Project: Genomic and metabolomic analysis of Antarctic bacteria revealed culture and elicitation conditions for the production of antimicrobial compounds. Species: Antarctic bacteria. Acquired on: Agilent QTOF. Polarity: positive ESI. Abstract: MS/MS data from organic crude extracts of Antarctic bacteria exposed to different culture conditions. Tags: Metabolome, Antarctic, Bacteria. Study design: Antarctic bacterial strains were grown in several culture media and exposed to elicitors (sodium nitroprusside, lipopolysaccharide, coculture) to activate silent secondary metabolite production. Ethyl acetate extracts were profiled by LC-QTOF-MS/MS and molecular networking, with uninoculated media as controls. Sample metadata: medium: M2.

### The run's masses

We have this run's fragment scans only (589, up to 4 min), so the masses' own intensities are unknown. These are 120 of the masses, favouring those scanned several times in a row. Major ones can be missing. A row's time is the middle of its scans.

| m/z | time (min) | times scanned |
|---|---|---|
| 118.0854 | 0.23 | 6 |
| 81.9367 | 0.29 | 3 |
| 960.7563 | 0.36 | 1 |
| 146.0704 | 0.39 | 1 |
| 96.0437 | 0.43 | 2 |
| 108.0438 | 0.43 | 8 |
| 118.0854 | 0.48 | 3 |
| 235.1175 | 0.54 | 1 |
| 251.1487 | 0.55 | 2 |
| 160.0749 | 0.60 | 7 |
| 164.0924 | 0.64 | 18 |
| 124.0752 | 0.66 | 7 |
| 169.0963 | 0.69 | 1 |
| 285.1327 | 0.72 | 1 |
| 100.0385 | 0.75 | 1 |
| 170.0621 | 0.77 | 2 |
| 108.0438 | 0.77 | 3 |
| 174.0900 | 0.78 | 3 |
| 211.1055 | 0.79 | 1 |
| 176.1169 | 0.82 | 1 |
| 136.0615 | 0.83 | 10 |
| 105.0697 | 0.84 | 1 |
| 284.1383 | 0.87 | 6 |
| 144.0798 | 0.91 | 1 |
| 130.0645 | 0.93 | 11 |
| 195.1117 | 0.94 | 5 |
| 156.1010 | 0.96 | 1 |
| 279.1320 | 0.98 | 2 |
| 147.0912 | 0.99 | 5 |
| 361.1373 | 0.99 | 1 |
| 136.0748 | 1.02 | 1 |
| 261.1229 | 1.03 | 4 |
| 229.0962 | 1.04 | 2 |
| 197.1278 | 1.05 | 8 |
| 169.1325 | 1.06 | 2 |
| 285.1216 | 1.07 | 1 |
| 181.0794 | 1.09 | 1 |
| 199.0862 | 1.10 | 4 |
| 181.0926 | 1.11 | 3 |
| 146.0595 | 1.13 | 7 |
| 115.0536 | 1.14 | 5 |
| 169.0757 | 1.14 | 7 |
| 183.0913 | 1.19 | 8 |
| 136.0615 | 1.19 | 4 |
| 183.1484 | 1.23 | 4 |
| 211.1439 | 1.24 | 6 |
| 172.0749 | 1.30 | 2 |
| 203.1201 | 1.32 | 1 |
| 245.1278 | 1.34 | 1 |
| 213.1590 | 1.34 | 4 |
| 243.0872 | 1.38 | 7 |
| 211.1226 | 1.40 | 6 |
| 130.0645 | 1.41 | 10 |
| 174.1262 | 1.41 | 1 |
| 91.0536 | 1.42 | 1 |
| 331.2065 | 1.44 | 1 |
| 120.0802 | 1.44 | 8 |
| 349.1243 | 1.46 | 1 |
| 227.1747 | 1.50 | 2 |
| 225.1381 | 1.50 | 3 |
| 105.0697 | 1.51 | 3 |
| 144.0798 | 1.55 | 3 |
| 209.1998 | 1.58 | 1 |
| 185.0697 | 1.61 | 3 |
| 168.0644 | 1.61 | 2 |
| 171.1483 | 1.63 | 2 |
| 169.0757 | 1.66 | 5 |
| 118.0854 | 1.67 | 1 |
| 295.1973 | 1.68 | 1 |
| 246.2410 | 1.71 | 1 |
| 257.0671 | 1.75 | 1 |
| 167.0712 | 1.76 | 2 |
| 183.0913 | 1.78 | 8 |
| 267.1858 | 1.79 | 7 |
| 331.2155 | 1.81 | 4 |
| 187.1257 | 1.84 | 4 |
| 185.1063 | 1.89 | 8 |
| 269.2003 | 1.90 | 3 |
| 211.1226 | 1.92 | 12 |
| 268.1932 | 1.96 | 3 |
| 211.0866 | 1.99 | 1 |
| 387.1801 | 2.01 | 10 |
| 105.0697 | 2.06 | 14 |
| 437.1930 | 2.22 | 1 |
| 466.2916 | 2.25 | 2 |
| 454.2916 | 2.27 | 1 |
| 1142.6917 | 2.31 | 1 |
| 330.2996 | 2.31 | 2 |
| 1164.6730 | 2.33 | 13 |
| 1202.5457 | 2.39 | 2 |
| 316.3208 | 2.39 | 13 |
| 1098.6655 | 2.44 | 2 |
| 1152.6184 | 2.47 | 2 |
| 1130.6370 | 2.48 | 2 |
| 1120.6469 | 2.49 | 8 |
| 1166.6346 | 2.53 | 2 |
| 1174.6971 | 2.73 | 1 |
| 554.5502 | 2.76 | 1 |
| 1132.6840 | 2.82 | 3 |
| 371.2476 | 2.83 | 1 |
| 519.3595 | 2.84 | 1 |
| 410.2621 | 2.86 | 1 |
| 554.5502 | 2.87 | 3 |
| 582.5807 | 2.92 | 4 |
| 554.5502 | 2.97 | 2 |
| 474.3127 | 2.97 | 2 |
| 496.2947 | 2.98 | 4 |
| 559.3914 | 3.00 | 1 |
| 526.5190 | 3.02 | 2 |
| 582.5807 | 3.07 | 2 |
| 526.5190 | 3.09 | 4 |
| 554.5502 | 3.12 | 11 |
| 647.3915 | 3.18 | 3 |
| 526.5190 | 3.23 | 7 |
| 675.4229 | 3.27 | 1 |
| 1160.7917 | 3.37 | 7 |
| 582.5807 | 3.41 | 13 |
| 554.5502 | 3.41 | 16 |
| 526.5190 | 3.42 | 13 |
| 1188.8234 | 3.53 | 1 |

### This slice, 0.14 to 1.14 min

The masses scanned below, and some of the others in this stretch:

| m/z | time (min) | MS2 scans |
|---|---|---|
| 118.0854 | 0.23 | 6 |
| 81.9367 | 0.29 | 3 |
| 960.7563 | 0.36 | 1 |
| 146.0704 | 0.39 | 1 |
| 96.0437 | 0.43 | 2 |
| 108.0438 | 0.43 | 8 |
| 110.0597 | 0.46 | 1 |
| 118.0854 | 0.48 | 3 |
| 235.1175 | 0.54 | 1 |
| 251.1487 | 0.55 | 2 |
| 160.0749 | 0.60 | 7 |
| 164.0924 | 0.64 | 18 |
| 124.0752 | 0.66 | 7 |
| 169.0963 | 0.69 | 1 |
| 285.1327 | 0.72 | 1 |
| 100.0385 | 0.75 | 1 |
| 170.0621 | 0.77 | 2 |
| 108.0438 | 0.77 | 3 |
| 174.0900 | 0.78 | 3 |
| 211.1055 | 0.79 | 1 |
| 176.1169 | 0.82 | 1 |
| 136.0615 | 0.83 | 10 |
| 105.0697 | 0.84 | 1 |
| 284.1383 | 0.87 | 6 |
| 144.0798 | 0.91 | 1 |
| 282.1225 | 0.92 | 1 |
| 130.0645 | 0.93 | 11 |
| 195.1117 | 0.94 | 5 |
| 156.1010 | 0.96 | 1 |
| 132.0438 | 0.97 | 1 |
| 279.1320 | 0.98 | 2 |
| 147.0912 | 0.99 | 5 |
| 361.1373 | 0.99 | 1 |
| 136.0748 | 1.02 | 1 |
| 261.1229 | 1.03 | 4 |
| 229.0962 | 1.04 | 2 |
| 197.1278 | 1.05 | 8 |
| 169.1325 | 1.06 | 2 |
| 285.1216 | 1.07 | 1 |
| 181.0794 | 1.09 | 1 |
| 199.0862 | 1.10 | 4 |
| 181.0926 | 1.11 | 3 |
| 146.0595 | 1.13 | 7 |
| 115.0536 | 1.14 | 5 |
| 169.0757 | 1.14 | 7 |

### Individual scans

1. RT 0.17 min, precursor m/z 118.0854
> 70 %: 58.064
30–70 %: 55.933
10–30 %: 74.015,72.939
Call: Ion formula probably C5H12NO2+. Likely class: Carboxylic acids and derivatives.
Annotated peaks: 58.064: C3H8N+ (loss of C2H4O2)

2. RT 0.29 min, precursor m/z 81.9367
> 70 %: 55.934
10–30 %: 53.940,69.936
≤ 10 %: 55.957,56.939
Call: Likely inorganic or metal-containing ion.

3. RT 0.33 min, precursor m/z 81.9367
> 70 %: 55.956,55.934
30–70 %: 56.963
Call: Likely inorganic or metal-containing ion.

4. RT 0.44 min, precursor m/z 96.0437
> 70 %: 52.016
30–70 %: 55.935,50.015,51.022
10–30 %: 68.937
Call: Likely formula C5H5NO ([M+H]+, ion C5H6NO+).
Annotated peaks: 51.022: C4H3+ (loss of CH3NO); 52.016: C3H2N+ (loss of C2H4O)
Possible structures for C5H5NO [M+H]+ (probability): 2-Pyridone, O=c1cccc[nH]1 0.34; pyran-4-imine, N=c1ccocc1 0.06; 4-Pyridinol, O=c1cc[nH]cc1 0.05; 3-hydroxypyridine, Oc1cccnc1 0.03; not listed 0.52

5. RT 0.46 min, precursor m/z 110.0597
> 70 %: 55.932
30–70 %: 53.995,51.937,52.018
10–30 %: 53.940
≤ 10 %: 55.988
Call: The ion is C6H8NO+. A better scan would help confirm this. Some main peaks are unassigned, so the spectrum may be mixed.

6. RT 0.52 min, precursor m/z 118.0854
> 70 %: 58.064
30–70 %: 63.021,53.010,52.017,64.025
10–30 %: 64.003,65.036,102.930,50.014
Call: Ion formula probably C5H12NO2+. Some main peaks are unassigned, so the spectrum may be mixed.

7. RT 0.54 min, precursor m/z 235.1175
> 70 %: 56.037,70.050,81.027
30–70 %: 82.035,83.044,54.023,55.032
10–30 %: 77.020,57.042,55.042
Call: The ion is C11H15N4O2+. A better scan would help confirm this. Some main peaks are unassigned, so the spectrum may be mixed.

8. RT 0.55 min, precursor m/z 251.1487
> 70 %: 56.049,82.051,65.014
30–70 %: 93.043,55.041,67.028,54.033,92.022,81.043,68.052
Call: Low-mass fragments fit 67.028 C3H3N2+, 56.049 C3H6N+, 54.033 C3H4N+. Ranked ion formulas (unconfirmed): C12H19N4O2+ 0.10.

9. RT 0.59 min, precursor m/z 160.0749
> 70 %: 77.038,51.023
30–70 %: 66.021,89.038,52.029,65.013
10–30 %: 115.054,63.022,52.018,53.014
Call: Ion formula probably C10H10NO+.
Annotated peaks: 51.023: C4H3+; 52.018: C3H2N+; 63.022: C5H3+ (loss of C5H7NO); 77.038: C6H5+ (loss of C4H5NO); 89.038: C7H5+ (loss of C3H5NO); 115.054: C9H7+ (loss of CH3NO)

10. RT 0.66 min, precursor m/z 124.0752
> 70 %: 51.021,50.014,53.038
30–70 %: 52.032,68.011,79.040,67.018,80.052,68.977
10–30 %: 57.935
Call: Likely formula C7H9NO ([M+H]+, ion C7H10NO+).
Annotated peaks: 51.021: C4H3+ (loss of C3H7NO); 53.038: C4H5+ (loss of C3H5NO); 67.018: C4H3O+ (loss of C3H7N); 68.011: C3H2NO+ (loss of C4H8)

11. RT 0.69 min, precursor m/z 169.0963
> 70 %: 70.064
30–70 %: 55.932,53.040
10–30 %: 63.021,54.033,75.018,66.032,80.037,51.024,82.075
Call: Likely formula C8H12N2O2 ([M+H]+, ion C8H13N2O2+).
Annotated peaks: 51.024: C4H3+; 53.040: C4H5+; 54.033: C3H4N+; 70.064: C4H8N+ (loss of C4H5NO2)

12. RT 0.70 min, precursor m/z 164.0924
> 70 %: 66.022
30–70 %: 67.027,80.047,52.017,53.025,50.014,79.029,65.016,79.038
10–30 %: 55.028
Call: Likely formula C7H9N5 ([M+H]+, ion C7H10N5+).
Annotated peaks: 52.017: C3H2N+; 55.028: C2H3N2+; 67.027: C3H3N2+ (loss of C4H7N3); 79.029: C4H3N2+ (loss of C3H7N3)

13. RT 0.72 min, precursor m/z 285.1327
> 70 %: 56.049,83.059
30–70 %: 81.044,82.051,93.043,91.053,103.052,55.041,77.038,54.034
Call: Low-mass fragments fit 56.049 C3H6N+, 54.034 C3H4N+.

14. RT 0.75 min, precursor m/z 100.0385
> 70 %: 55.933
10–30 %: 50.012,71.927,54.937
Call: The ion is C4H6NO2+. A better scan would help confirm this. Some main peaks are unassigned, so the spectrum may be mixed.

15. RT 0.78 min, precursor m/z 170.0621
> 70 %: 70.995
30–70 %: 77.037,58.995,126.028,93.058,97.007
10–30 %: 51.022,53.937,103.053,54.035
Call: The ion is C8H12NOS+. A better scan would help confirm this.
Annotated peaks: 51.022: C4H3+; 54.035: C3H4N+; 58.995: C2H3S+; 70.995: C3H3S+ (loss of C5H9NO); 77.037: C6H5+ (loss of C2H7NOS); 103.053: C8H7+

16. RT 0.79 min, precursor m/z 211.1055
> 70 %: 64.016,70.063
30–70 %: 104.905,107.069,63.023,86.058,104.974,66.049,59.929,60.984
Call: Ion formula probably C10H15N2O3+. A better scan would help confirm this.
Annotated peaks: 63.023: C5H3+; 70.063: C4H8N+; 86.058: C4H8NO+; 107.069: C4H11O3+

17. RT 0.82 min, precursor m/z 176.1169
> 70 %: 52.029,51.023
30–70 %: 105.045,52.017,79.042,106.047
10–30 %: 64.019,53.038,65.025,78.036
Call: Likely formula C10H13N3 ([M+H]+, ion C10H14N3+). A better scan would help confirm this.
Annotated peaks: 51.023: C4H3+; 52.017: C3H2N+; 53.038: C4H5+; 64.019: C4H2N+; 105.045: C6H5N2+ (loss of C4H9N)

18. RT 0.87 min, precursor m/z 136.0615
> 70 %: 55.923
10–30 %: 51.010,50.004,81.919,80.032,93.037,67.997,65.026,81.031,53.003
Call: Ion formula probably C5H6N5+. Some main peaks are unassigned, so the spectrum may be mixed.

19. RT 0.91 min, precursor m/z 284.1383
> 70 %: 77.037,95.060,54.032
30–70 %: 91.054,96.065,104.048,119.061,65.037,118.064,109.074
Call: Likely formula C16H17N3O2 ([M+H]+, ion C16H18N3O2+).
Annotated peaks: 54.032: C3H4N+; 77.037: C6H5+; 91.054: C7H7+; 95.060: C5H7N2+; 104.048: C7H6N+; 109.074: C6H9N2+; 118.064: C8H8N+; 119.061: C7H7N2+

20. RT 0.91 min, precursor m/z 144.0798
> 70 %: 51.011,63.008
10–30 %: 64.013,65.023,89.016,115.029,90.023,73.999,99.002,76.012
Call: The ion is C10H10N+. A better scan would help confirm this. Some main peaks are unassigned, so the spectrum may be mixed.

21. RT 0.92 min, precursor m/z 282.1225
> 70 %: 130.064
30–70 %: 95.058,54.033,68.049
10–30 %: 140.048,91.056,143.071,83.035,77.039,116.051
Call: Ion formula probably C16H16N3O2+.
Annotated peaks: 54.033: C3H4N+; 68.049: C4H6N+; 77.039: C6H5+; 91.056: C7H7+; 130.064: C9H8N+; 140.048: C10H6N+
Possible structures for C16H15N3O2 [M+H]+ (probability): Cc1cc(C)n(Cc2cc(C(=O)O)c3ccccc3n2)n1 0.10; not listed 0.90

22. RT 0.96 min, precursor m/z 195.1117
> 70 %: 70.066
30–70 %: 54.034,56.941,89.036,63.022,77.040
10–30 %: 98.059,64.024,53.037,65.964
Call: Ion formula probably C10H15N2O2+.
Annotated peaks: 53.037: C4H5+; 54.034: C3H4N+; 63.022: C5H3+; 70.066: C4H8N+; 77.040: C6H5+; 98.059: C5H8NO+ (loss of C5H7NO)

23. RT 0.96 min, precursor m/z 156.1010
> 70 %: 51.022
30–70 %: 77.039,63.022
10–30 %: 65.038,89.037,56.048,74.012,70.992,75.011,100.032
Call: Likely formula C8H13NO2 ([M+H]+, ion C8H14NO2+).
Annotated peaks: 51.022: C4H3+; 56.048: C3H6N+; 63.022: C5H3+; 65.038: C5H5+ (loss of C3H9NO2); 77.039: C6H5+; 89.037: C7H5+

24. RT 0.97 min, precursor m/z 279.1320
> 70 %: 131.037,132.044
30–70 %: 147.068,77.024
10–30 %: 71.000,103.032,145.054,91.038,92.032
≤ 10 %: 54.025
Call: [M+H]+ of C14H18N2O4, probably alpha-ribazole, Cc1cc2ncn(C3OC(CO)C(O)C3O)c2cc1C. Likely class: Nucleoside and nucleotide analogues. A better scan would help confirm this.
Annotated peaks: 77.024: C2H5O3+; 91.038: C3H7O3+; 132.044: C8H6NO+
Possible structures for C14H18N2O4 [M+H]+ (probability): alpha-ribazole, Cc1cc2ncn(C3OC(CO)C(O)C3O)c2cc1C 0.72; 2-(5,6-dimethylbenzimidazol-1-yl)oxane-3,4,5-triol, Cc1cc2ncn(C3OCC(O)C(O)C3O)c2cc1C 0.04; not listed 0.24

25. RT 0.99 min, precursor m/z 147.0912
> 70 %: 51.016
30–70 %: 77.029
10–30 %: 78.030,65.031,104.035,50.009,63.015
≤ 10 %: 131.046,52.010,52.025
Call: Ion formula probably C9H11N2+. Some main peaks are unassigned, so the spectrum may be mixed.

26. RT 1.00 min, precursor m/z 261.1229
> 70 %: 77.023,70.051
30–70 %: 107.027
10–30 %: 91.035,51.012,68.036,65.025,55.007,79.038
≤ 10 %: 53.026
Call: Likely cyclo(tyrosyl-prolyl), O=C1NC(Cc2ccc(O)cc2)C(=O)N2CCCC12 or a close isomer (C14H16N2O3, [M+H]+). Likely class: Carboxylic acids and derivatives. A better scan would help confirm this.
Annotated peaks: 77.023: C2H5O3+; 79.038: C2H7O3+

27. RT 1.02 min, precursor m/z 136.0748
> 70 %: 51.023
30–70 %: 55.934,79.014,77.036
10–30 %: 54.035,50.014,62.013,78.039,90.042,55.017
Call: Ion formula probably C8H10NO+.
Annotated peaks: 51.023: C4H3+ (loss of C4H7NO); 54.035: C3H4N+ (loss of C5H6O); 55.017: C3H3O+ (loss of C5H7N)

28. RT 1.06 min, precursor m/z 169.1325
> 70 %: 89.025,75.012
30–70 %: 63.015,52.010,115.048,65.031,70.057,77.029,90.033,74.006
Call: Ion formula probably C9H17N2O+. This ion alone may not settle the call. Some main peaks are unassigned, so the spectrum may be mixed.

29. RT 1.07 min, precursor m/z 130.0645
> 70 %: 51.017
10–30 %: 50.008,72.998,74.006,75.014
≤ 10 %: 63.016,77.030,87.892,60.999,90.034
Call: Ion formula probably C9H8N+. Some main peaks are unassigned, so the spectrum may be mixed.

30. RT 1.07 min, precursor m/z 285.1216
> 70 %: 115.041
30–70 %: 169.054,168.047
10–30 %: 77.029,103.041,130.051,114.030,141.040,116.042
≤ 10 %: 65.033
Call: Likely formula C14H18N2O3 ([M+Na]+, ion C14H18N2NaO3+). This ion alone may not settle the call.
Annotated peaks: 114.030: C6H5NNa+; 130.051: C5H8NO3+

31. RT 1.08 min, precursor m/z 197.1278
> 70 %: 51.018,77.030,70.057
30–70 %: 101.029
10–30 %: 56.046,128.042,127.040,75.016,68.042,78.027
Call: Ion formula probably C10H17N2O2+. A better scan would help confirm this. Some main peaks are unassigned, so the spectrum may be mixed.

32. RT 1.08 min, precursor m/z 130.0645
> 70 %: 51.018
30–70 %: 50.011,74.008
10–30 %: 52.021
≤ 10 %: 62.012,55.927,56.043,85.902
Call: Ion formula probably C9H8N+. Some main peaks are unassigned, so the spectrum may be mixed.

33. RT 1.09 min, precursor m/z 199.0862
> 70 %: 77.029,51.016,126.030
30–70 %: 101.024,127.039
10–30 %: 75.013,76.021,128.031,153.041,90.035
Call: The ion is C12H11N2O+. A better scan would help confirm this. Some main peaks are unassigned, so the spectrum may be mixed.

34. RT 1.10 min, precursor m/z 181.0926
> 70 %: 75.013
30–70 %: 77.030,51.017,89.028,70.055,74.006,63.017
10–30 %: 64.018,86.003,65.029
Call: No confident match or formula.

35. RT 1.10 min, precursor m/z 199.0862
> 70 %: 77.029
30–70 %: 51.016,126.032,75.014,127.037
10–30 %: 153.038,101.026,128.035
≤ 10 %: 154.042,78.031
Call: The ion is C12H11N2O+. A better scan would help confirm this. Some main peaks are unassigned, so the spectrum may be mixed.

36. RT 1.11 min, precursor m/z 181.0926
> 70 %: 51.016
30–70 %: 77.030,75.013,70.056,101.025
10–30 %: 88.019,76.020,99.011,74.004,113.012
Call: Unknown.

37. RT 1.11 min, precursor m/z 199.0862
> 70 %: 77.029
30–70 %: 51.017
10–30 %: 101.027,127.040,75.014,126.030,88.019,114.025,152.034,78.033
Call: The ion is C12H11N2O+. A better scan would help confirm this. Some main peaks are unassigned, so the spectrum may be mixed.

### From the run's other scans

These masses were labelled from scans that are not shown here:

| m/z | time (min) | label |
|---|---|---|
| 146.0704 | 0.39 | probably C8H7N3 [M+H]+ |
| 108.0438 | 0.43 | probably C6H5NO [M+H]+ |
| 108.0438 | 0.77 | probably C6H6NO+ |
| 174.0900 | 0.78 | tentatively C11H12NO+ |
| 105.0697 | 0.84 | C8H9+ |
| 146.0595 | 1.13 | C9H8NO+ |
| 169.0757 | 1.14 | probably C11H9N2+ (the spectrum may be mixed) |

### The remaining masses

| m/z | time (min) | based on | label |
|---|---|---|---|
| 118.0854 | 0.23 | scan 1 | tentatively C5H12NO2+ |
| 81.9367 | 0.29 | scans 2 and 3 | probably an inorganic or metal-containing ion |
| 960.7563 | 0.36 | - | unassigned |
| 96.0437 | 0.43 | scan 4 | probably C5H5NO [M+H]+ |
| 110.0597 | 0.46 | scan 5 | probably C6H8NO+ (the spectrum may be mixed) |
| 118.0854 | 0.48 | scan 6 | tentatively C5H12NO2+ (the spectrum may be mixed) |
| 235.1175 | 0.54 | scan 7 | probably C11H15N4O2+ (the spectrum may be mixed) |
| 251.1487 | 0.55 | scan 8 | unassigned |
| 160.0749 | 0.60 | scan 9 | tentatively C10H10NO+ |
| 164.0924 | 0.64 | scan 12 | probably C7H9N5 [M+H]+ |
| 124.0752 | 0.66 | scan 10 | probably C7H9NO [M+H]+ |
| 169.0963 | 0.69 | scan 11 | probably C8H12N2O2 [M+H]+ |
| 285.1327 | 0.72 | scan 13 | unassigned |
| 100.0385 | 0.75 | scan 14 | probably C4H6NO2+ (the spectrum may be mixed) |
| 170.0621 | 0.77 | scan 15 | probably C8H12NOS+ |
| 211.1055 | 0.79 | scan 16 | tentatively C10H15N2O3+ |
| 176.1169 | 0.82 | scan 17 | probably C10H13N3 [M+H]+ |
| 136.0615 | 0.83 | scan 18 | tentatively C5H6N5+ (the spectrum may be mixed) |
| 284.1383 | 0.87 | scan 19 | probably C16H17N3O2 [M+H]+ |
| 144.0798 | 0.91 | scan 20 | probably C10H10N+ (the spectrum may be mixed) |
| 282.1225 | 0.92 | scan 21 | tentatively C16H16N3O2+ |
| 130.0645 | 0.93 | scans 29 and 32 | tentatively C9H8N+ (the spectrum may be mixed) |
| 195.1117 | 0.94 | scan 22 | tentatively C10H15N2O2+ |
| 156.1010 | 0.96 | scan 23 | probably C8H13NO2 [M+H]+ |
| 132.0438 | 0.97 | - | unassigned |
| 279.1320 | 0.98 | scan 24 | likely alpha-ribazole, C14H18N2O4 [M+H]+ |
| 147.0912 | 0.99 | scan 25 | tentatively C9H11N2+ (the spectrum may be mixed) |
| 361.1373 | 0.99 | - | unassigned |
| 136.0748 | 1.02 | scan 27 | tentatively C8H10NO+ |
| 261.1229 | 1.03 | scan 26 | likely cyclo(tyrosyl-prolyl) or an isomer, C14H16N2O3 [M+H]+ |
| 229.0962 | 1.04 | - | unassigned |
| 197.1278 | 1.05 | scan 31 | tentatively C10H17N2O2+ (the spectrum may be mixed) |
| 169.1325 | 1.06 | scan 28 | tentatively C9H17N2O+ (the spectrum may be mixed) |
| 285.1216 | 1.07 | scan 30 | probably C14H18N2O3 [M+Na]+ |
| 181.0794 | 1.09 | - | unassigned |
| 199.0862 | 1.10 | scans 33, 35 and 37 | probably C12H11N2O+ (the spectrum may be mixed) |
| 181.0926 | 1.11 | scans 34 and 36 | unassigned |
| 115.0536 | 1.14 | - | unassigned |